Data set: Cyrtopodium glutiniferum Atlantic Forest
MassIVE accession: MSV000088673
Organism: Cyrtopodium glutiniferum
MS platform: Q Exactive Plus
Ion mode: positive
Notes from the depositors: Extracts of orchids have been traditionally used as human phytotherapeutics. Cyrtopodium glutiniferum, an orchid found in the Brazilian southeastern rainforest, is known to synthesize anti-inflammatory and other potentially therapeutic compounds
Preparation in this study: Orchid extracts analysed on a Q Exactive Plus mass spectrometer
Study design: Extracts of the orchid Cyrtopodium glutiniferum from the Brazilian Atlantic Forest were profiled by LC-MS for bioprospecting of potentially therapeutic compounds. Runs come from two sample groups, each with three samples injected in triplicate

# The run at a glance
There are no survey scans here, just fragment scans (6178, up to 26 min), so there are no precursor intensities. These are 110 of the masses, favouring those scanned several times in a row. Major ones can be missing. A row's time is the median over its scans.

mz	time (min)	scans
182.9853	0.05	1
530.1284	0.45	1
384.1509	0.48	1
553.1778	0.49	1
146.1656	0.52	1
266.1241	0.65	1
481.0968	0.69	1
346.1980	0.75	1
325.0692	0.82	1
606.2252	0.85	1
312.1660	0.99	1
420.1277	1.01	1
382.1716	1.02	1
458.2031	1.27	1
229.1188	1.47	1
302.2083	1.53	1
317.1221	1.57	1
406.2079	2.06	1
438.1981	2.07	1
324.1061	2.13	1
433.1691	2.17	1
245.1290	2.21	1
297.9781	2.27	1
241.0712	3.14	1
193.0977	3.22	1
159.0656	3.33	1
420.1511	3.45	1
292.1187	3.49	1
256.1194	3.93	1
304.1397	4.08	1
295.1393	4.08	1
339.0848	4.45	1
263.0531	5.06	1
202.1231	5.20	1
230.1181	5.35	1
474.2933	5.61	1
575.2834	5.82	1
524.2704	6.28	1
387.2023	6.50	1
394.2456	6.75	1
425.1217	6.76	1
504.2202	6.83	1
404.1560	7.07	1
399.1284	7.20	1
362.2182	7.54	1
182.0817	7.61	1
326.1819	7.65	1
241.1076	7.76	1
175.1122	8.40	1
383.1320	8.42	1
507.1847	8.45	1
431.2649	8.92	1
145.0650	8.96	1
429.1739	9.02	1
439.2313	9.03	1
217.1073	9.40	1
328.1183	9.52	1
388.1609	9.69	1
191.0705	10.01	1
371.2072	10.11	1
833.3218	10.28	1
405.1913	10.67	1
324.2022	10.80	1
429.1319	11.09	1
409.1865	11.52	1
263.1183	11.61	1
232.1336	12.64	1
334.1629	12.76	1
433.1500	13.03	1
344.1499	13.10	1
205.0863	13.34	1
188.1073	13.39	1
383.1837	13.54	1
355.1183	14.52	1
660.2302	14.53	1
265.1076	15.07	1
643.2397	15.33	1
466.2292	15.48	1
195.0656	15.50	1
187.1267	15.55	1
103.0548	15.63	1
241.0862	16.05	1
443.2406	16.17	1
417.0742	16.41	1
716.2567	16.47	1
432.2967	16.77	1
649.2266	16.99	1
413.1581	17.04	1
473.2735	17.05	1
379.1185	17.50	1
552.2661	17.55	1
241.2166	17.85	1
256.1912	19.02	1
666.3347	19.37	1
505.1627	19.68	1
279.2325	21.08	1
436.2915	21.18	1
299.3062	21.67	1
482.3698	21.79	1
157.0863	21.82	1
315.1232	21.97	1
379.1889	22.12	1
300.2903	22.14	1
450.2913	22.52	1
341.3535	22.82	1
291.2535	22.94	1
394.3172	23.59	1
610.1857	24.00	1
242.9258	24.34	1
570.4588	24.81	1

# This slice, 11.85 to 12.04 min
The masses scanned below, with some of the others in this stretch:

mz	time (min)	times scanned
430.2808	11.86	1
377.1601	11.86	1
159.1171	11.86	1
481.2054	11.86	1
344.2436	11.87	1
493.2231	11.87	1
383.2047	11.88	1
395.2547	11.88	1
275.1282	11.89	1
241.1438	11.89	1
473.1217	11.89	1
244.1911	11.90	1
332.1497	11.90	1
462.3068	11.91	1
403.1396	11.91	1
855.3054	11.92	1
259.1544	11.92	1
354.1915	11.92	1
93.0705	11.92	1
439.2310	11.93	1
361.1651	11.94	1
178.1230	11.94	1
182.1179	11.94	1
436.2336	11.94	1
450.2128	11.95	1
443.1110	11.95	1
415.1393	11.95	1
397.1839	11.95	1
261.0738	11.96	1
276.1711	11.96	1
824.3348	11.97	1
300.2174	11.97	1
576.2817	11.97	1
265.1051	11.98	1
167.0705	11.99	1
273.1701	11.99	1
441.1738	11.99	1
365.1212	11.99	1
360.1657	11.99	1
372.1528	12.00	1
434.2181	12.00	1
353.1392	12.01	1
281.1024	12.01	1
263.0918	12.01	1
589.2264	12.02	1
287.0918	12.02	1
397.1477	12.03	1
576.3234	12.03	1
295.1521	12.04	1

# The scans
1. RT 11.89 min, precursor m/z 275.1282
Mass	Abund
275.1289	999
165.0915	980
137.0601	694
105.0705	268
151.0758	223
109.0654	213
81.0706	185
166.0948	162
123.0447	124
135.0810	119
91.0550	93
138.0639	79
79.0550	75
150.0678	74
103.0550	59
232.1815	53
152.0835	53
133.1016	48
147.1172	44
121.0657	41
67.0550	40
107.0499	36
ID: Ion C16H19O4+, likely [M+H]+ of C16H18O4; structure open. (p = 0.99).
Annotated peaks:
  m/z 67.0550 C5H7+
  m/z 79.0550 C6H7+
  m/z 81.0706 C6H9+
  m/z 91.0550 C7H7+
  m/z 103.0550 C8H7+
  m/z 105.0705 C8H9+
  m/z 109.0654 C7H9O+
  m/z 121.0657 C8H9O+
  m/z 123.0447 C7H7O2+
  m/z 133.1016 C10H13+
  m/z 135.0810 C9H11O+
  m/z 137.0601 C8H9O2+
  m/z 147.1172 C11H15+
  m/z 151.0758 C9H11O2+
  m/z 165.0915 C10H13O2+
  m/z 275.1289 C16H19O4+ precursor

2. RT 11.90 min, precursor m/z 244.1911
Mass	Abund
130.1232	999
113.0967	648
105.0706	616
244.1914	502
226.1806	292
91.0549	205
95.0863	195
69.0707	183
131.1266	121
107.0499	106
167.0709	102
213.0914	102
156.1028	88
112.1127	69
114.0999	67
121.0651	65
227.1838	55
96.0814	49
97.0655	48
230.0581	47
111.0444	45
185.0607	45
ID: Ion C13H26NO3+, likely [M+H]+ of C13H25NO3; structure open. (p = 0.95).
Structure candidates for C13H25NO3 [M+H]+, most likely first:
  0.26 6-hydroxy-N-(6-oxoheptyl)hexanamide, CC(=O)CCCCCNC(=O)CCCCCO
  0.74 not listed
Annotated peaks:
  m/z 69.0707 C5H9+
  m/z 91.0549 C7H7+
  m/z 95.0863 C7H11+
  m/z 96.0814 C6H10N+
  m/z 97.0655 C6H9O+
  m/z 105.0706 C8H9+
  m/z 107.0499 C7H7O+
  m/z 111.0444 C6H7O2+
  m/z 112.1127 C7H14N+
  m/z 113.0967 C7H13O+
  m/z 121.0651 C8H9O+
  m/z 130.1232 C7H16NO+
  m/z 156.1028 C8H14NO2+
  m/z 226.1806 C13H24NO2+
  m/z 244.1914 C13H26NO3+ precursor

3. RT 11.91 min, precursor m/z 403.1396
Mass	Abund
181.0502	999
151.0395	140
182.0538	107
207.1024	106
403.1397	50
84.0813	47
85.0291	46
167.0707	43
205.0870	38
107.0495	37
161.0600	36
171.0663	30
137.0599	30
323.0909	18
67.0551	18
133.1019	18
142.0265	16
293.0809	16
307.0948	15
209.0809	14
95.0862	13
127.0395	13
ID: Ion C21H23O8+, likely [M+H]+ of C21H22O8; structure open. (p = 0.92).
Annotated peaks:
  m/z 85.0291 C4H5O2+
  m/z 151.0395 C8H7O3+
  m/z 167.0707 C9H11O3+
  m/z 181.0502 C9H9O4+
  m/z 207.1024 C12H15O3+
  m/z 403.1397 C21H23O8+ precursor

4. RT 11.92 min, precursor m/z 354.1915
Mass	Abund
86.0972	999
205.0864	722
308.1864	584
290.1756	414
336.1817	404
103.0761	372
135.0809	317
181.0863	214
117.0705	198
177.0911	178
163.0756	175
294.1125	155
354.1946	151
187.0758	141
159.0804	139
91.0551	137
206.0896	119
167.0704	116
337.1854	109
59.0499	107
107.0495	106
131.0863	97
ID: Ion C18H28NO6+, likely [M+H]+ of C18H27NO6; structure open. (p = 0.91).
Structure candidates for C18H27NO6 [M+H]+, most likely first:
  0.47 CCC(C)C(NC(=O)CC1CCC(=O)C1CC=CCC(=O)O)C(=O)O
  0.53 not listed
Annotated peaks:
  m/z 59.0499 C3H7O+
  m/z 86.0972 C5H12N+
  m/z 91.0551 C7H7+
  m/z 103.0761 C5H11O2+
  m/z 107.0495 C7H7O+
  m/z 117.0705 C9H9+
  m/z 131.0863 C10H11+
  m/z 135.0809 C9H11O+
  m/z 159.0804 C11H11O+
  m/z 163.0756 C10H11O2+
  m/z 167.0704 C9H11O3+
  m/z 177.0911 C11H13O2+
  m/z 181.0863 C10H13O3+
  m/z 187.0758 C12H11O2+
  m/z 205.0864 C12H13O3+
  m/z 308.1864 C17H26NO4+
  m/z 336.1817 C18H26NO5+
  m/z 354.1946 C18H28NO6+ precursor

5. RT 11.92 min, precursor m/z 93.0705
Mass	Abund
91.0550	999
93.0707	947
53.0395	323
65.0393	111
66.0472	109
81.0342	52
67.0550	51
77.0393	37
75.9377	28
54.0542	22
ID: The ion is C7H9+.

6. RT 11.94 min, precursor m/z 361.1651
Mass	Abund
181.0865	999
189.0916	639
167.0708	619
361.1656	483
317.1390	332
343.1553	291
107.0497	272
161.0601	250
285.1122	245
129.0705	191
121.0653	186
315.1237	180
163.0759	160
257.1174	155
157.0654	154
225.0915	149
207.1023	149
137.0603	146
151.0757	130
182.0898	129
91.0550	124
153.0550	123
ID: The ion is C20H25O6+. (p = 1.00).
Annotated peaks:
  m/z 91.0550 C7H7+
  m/z 107.0497 C7H7O+
  m/z 121.0653 C8H9O+
  m/z 129.0705 C10H9+
  m/z 137.0603 C8H9O2+
  m/z 151.0757 C9H11O2+
  m/z 153.0550 C8H9O3+
  m/z 157.0654 C11H9O+
  m/z 161.0601 C10H9O2+
  m/z 163.0759 C10H11O2+
  m/z 167.0708 C9H11O3+
  m/z 181.0865 C10H13O3+
  m/z 189.0916 C12H13O2+
  m/z 207.1023 C12H15O3+
  m/z 225.0915 C15H13O2+
  m/z 315.1237 C18H19O5+
  m/z 343.1553 C20H23O5+
  m/z 361.1656 C20H25O6+ precursor

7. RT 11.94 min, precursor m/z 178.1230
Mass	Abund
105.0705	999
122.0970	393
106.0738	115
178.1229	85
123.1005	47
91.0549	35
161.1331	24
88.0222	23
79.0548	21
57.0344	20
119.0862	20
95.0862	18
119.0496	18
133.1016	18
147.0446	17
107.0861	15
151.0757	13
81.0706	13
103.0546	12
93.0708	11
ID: Likely N-Phenethylpropionamide, CCC(=O)NCCc1ccccc1 (C11H15NO, [M+H]+). (p = 0.75).
Structure candidates for C11H15NO [M+H]+, most likely first:
  0.75 N-Phenethylpropionamide, CCC(=O)NCCc1ccccc1
  0.25 not listed
Annotated peaks:
  m/z 105.0705 C8H9+ (*CCc1ccccc1)
  m/z 122.0970 C8H12N+ (*NCCc1ccccc1)
  m/z 178.1229 C11H16NO+ precursor

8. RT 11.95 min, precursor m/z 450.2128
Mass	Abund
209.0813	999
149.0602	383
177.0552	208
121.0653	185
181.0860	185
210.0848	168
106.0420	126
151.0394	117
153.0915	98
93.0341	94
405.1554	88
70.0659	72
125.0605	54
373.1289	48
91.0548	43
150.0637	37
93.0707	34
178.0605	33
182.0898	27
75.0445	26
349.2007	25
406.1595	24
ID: Ion C23H32NO8+, likely [M+NH4]+ of C23H28O8; structure open. (p = 0.93).
Annotated peaks:
  m/z 91.0548 C7H7+
  m/z 93.0341 C6H5O+
  m/z 106.0420 C7H6O+•
  m/z 121.0653 C8H9O+
  m/z 125.0605 C7H9O2+
  m/z 149.0602 C9H9O2+
  m/z 151.0394 C8H7O3+
  m/z 153.0915 C9H13O2+
  m/z 177.0552 C10H9O3+
  m/z 181.0860 C10H13O3+
  m/z 209.0813 C11H13O4+
  m/z 405.1554 C21H25O8+

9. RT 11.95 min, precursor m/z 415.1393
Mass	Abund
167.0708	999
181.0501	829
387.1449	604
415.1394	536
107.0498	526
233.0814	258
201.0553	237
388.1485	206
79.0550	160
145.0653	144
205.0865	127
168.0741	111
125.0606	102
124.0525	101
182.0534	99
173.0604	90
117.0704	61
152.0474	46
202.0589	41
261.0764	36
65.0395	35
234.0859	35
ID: The ion is C22H23O8+. (p = 0.99).
Annotated peaks:
  m/z 79.0550 C6H7+
  m/z 107.0498 C7H7O+
  m/z 117.0704 C9H9+
  m/z 124.0525 C7H8O2+•
  m/z 125.0606 C7H9O2+
  m/z 145.0653 C10H9O+
  m/z 167.0708 C9H11O3+
  m/z 173.0604 C11H9O2+
  m/z 181.0501 C9H9O4+
  m/z 201.0553 C12H9O3+
  m/z 205.0865 C12H13O3+
  m/z 233.0814 C13H13O4+
  m/z 387.1449 C21H23O7+
  m/z 415.1394 C22H23O8+ precursor

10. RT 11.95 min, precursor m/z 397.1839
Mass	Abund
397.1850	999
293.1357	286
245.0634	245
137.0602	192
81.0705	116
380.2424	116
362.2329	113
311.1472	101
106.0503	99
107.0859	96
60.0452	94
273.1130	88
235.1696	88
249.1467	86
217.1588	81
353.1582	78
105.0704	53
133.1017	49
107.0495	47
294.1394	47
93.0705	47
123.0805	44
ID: Ion C18H30NaO8+, likely [M+Na]+ of C18H30O8; structure open. (p = 0.93).
Annotated peaks:
  m/z 81.0705 C6H9+
  m/z 93.0705 C7H9+
  m/z 105.0704 C8H9+
  m/z 107.0495 C7H7O+
  m/z 107.0859 C8H11+
  m/z 123.0805 C8H11O+
  m/z 133.1017 C10H13+
  m/z 137.0602 C8H9O2+
  m/z 235.1696 C15H23O2+
  m/z 249.1467 C13H22NaO3+
  m/z 273.1130 C16H17O4+
  m/z 353.1582 C16H26NaO7+
  m/z 397.1850 C18H30NaO8+ precursor

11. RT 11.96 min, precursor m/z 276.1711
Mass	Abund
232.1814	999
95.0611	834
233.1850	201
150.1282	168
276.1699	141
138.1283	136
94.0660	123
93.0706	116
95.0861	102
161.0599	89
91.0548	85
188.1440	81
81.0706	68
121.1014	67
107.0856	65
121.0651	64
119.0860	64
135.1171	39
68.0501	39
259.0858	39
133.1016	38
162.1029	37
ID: The ion is C15H22N3O2+. (p = 0.95).
Structure candidates for C15H21N3O2 [M+H]+, most likely first:
  0.12 CCCCCc1cccn1C(Cc1cnc[nH]1)C(=O)O (in silico)
  0.88 not listed
Annotated peaks:
  m/z 81.0706 C6H9+
  m/z 91.0548 C7H7+
  m/z 93.0706 C7H9+
  m/z 94.0660 C6H8N+
  m/z 95.0611 C5H7N2+
  m/z 95.0861 C7H11+
  m/z 107.0856 C8H11+
  m/z 119.0860 C9H11+
  m/z 121.0651 C8H9O+
  m/z 121.1014 C9H13+
  m/z 138.1283 C9H16N+
  m/z 150.1282 C10H16N+
  m/z 161.0599 C10H9O2+
  m/z 188.1440 C13H18N+
  m/z 232.1814 C14H22N3+
  m/z 276.1699 C15H22N3O2+ precursor

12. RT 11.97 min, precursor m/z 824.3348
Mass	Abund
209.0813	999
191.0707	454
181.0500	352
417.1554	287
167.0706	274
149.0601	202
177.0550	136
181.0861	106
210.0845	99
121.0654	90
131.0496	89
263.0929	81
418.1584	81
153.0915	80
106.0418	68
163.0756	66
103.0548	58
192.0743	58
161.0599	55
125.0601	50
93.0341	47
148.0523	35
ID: Ion C39H54NO18+, likely [M+NH4]+ of C39H50O18; structure open. (p = 0.96).
Structure candidates for C39H50O18 [M+NH4]+, most likely first:
  0.09 COc1cc(C2OCC3C(c4cc(OC)c(OC(CO)C(O)c5cc(OC)c(OC6OC(CO)C(O)C(O)C6O)c(OC)c5)c(OC)c4)OCC23)cc(OC)c1O
  0.07 COc1cc(C(O)C(CO)Oc2c(OC)cc(C3OCC4C(c5cc(OC)c(OC6OC(CO)C(O)C(O)C6O)c(OC)c5)OCC34)cc2OC)cc(OC)c1O
  0.84 not listed
Annotated peaks:
  m/z 93.0341 C6H5O+
  m/z 103.0548 C8H7+
  m/z 121.0654 C8H9O+
  m/z 125.0601 C7H9O2+
  m/z 131.0496 C9H7O+
  m/z 149.0601 C9H9O2+
  m/z 153.0915 C9H13O2+
  m/z 161.0599 C10H9O2+
  m/z 163.0756 C10H11O2+
  m/z 167.0706 C9H11O3+
  m/z 177.0550 C10H9O3+
  m/z 181.0500 C9H9O4+
  m/z 181.0861 C10H13O3+
  m/z 191.0707 C11H11O3+
  m/z 209.0813 C11H13O4+
  m/z 263.0929 C14H15O5+
  m/z 417.1554 C22H25O8+

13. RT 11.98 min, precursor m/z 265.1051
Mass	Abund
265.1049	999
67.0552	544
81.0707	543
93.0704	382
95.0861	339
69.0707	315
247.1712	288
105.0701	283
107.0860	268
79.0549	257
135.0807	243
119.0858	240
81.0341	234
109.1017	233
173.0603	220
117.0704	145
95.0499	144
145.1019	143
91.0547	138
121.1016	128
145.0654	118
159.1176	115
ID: Ion C12H18NaO5+, likely [M+Na]+ of C12H18O5; structure open. (p = 0.74).
Annotated peaks:
  m/z 67.0552 C5H7+
  m/z 69.0707 C5H9+
  m/z 79.0549 C6H7+
  m/z 81.0341 C5H5O+
  m/z 81.0707 C6H9+
  m/z 91.0547 C7H7+
  m/z 93.0704 C7H9+
  m/z 95.0499 C6H7O+
  m/z 95.0861 C7H11+
  m/z 105.0701 C8H9+
  m/z 107.0860 C8H11+
  m/z 109.1017 C8H13+
  m/z 117.0704 C9H9+
  m/z 119.0858 C9H11+
  m/z 121.1016 C9H13+
  m/z 135.0807 C9H11O+
  m/z 145.0654 C10H9O+
  m/z 145.1019 C11H13+
  m/z 173.0603 C11H9O2+
  m/z 265.1049 C12H18NaO5+ precursor

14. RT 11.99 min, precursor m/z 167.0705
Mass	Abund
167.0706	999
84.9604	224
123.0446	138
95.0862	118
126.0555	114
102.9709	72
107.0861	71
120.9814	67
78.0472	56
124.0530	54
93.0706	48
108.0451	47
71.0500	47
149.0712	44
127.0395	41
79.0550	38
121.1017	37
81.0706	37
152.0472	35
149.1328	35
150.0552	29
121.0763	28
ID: The ion is C9H11O3+. (p = 0.99).
Structure candidates for C9H12O4 [M+H-H2O]+, most likely first:
  0.12 COc1cc(CO)cc(OC)c1O
  0.88 not listed
Annotated peaks:
  m/z 71.0500 C4H7O+
  m/z 78.0472 C6H6+•
  m/z 79.0550 C6H7+
  m/z 81.0706 C6H9+
  m/z 93.0706 C7H9+
  m/z 95.0862 C7H11+
  m/z 123.0446 C7H7O2+
  m/z 124.0530 C7H8O2+•
  m/z 127.0395 C6H7O3+
  m/z 152.0472 C8H8O3+•
  m/z 167.0706 C9H11O3+ precursor

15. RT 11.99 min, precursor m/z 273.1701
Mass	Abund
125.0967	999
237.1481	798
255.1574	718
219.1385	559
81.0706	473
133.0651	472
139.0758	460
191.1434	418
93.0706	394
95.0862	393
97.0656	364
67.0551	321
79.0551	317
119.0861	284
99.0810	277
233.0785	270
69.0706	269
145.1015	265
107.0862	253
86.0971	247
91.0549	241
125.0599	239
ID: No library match. Formula: undetermined. Neutral losses: 3 H2O to 219.1385. Low-mass fragments fit 125.0967 C8H13O+, 125.0599 C7H9O2+, 107.0862 C8H11+, 99.0810 C6H11O+, 97.0656 C6H9O+, 95.0862 C7H11+, 93.0706 C7H9+, 86.0971 C5H12N+, 81.0706 C6H9+, 79.0551 C6H7+, 69.0706 C5H9+. Often a marker: 86.0971 (leucine or isoleucine immonium); isomers are possible.

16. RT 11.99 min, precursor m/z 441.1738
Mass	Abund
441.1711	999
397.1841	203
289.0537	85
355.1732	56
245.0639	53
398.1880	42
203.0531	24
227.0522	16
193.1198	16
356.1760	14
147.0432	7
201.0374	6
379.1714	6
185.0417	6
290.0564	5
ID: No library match. Formula: undetermined. Neutral losses: CO2 to 397.1841, C3H2O3 to 355.1732.

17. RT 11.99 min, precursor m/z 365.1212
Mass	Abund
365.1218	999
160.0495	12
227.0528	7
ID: The ion is C16H22NaO8+. This scan alone may not settle the call. (p = 0.93).
Annotated peaks:
  m/z 160.0495 C8H9NaO2+•
  m/z 365.1218 C16H22NaO8+ precursor

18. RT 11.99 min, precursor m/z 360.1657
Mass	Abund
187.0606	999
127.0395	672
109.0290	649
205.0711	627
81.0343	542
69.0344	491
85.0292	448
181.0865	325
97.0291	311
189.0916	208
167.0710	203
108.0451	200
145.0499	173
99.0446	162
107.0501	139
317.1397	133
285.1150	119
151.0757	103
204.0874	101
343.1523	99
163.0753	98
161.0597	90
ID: The ion is C16H26NO8+. (p = 1.00).
Annotated peaks:
  m/z 69.0344 C4H5O+
  m/z 81.0343 C5H5O+
  m/z 85.0292 C4H5O2+
  m/z 97.0291 C5H5O2+
  m/z 99.0446 C5H7O2+
  m/z 107.0501 C7H7O+
  m/z 109.0290 C6H5O2+
  m/z 127.0395 C6H7O3+
  m/z 145.0499 C6H9O4+
  m/z 151.0757 C9H11O2+
  m/z 161.0597 C10H9O2+
  m/z 163.0753 C10H11O2+
  m/z 167.0710 C9H11O3+
  m/z 181.0865 C10H13O3+
  m/z 187.0606 C8H11O5+
  m/z 189.0916 C12H13O2+
  m/z 204.0874 C8H14NO5+
  m/z 205.0711 C8H13O6+

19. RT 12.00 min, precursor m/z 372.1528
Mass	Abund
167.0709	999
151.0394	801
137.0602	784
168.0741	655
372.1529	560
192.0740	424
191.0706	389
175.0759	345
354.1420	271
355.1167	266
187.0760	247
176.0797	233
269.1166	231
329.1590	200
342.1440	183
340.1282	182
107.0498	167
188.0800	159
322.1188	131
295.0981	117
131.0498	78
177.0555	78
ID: Reads as calcium adduct ion (CaC10H28N4O8+). (p = 0.56)

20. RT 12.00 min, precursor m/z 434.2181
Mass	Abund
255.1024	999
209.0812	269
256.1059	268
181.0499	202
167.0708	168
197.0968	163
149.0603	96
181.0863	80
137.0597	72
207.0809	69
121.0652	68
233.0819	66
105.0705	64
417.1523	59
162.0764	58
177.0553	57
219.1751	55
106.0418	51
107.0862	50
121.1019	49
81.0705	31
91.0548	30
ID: Ion C23H32NO7+, likely [M+NH4]+ of C23H28O7; structure open. (p = 0.82).
Annotated peaks:
  m/z 105.0705 C8H9+
  m/z 107.0862 C8H11+
  m/z 121.0652 C8H9O+
  m/z 121.1019 C9H13+
  m/z 137.0597 C8H9O2+
  m/z 149.0603 C9H9O2+
  m/z 162.0764 C6H12NO4+
  m/z 167.0708 C9H11O3+
  m/z 177.0553 C10H9O3+
  m/z 181.0499 C9H9O4+
  m/z 181.0863 C10H13O3+
  m/z 197.0968 C14H13O+
  m/z 207.0809 C15H11O+
  m/z 209.0812 C11H13O4+
  m/z 219.1751 C15H23O+
  m/z 233.0819 C13H13O4+
  m/z 255.1024 C16H15O3+

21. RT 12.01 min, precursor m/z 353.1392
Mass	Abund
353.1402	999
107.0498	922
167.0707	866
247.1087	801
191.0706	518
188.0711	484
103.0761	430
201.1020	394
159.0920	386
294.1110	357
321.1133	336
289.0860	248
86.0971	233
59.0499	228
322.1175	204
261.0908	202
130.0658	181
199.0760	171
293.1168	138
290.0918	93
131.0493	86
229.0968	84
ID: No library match. Formula: undetermined. Neutral losses: CH4O to 321.1133. Low-mass fragments fit 130.0658 C9H8N+, 107.0498 C7H7O+, 103.0761 C5H11O2+, 86.0971 C5H12N+, 59.0499 C3H7O+. Often a marker: 130.0658 (indole methylene), 86.0971 (leucine or isoleucine immonium); isomers are possible.

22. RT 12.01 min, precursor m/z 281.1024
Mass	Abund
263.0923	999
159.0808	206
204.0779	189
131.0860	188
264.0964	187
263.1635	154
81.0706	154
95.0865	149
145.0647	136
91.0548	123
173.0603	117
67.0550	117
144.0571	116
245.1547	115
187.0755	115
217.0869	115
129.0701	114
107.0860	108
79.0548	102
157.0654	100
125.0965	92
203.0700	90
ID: Ion C14H17O6+, likely [M+H]+ of C14H16O6; structure open. (p = 0.87).
Structure candidates for C14H16O6 [M+H]+, most likely first:
  0.07 Zhepeiresinol, COc1cc(C2OCC3C(=O)OCC32)cc(OC)c1O
  0.04 CC12OC3(C)C4C(=O)OC1C1(C)OC4(C)C3C(=O)OC21
  0.89 not listed
Annotated peaks:
  m/z 67.0550 C5H7+
  m/z 79.0548 C6H7+
  m/z 81.0706 C6H9+
  m/z 91.0548 C7H7+
  m/z 95.0865 C7H11+
  m/z 107.0860 C8H11+
  m/z 125.0965 C8H13O+
  m/z 129.0701 C10H9+
  m/z 131.0860 C10H11+
  m/z 144.0571 C10H8O+•
  m/z 145.0647 C10H9O+
  m/z 157.0654 C11H9O+
  m/z 159.0808 C11H11O+
  m/z 173.0603 C11H9O2+
  m/z 187.0755 C12H11O2+
  m/z 217.0869 C13H13O3+
  m/z 263.0923 C14H15O5+

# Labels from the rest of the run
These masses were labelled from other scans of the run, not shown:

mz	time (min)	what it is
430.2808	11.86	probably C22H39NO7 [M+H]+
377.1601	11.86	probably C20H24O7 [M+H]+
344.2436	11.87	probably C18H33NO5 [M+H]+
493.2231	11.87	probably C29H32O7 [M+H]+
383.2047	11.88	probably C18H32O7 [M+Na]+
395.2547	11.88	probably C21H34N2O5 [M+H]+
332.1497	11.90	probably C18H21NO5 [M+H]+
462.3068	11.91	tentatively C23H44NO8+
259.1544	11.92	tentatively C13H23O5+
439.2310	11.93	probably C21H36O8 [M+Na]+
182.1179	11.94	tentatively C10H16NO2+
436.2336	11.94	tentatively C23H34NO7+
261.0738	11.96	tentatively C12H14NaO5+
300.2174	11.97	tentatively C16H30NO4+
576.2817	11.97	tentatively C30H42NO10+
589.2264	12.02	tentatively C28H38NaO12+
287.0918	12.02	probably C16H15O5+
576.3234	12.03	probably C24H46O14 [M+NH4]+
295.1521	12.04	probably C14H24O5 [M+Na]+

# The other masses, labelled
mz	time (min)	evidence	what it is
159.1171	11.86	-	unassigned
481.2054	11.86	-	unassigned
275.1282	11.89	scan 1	probably C16H18O4 [M+H]+
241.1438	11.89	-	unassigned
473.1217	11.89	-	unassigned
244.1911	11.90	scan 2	probably C13H25NO3 [M+H]+
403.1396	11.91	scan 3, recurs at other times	probably C21H22O8 [M+H]+ (perhaps background, or a peak's tail)
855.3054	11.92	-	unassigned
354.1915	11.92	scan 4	probably C18H27NO6 [M+H]+
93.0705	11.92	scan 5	probably C7H9+
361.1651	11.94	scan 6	C20H25O6+
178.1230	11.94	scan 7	likely N-Phenethylpropionamide, C11H15NO [M+H]+
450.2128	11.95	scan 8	probably C23H28O8 [M+NH4]+
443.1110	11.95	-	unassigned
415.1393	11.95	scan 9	C22H23O8+
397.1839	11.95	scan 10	probably C18H30O8 [M+Na]+
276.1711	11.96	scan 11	C15H22N3O2+
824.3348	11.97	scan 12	probably C39H50O18 [M+NH4]+
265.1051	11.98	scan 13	probably C12H18O5 [M+Na]+
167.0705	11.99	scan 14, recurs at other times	C9H11O3+ (perhaps background, or a peak's tail)
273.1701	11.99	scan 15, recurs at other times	unassigned (perhaps background, or a peak's tail)
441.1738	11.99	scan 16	unassigned
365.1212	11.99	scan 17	probably C16H22NaO8+
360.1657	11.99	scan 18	C16H26NO8+
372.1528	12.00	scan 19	probably a calcium adduct ion
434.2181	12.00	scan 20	probably C23H28O7 [M+NH4]+
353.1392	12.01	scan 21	unassigned
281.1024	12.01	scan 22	probably C14H16O6 [M+H]+
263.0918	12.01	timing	probably [M+H-H2O]+ of the molecule that gives 281.1024 (C14H16O6)
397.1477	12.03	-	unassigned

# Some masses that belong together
- At 12.01 min, 2 masses probably come from one molecule, C14H16O6: 281.1024 [M+H]+ and 263.0918 [M+H-H2O]+.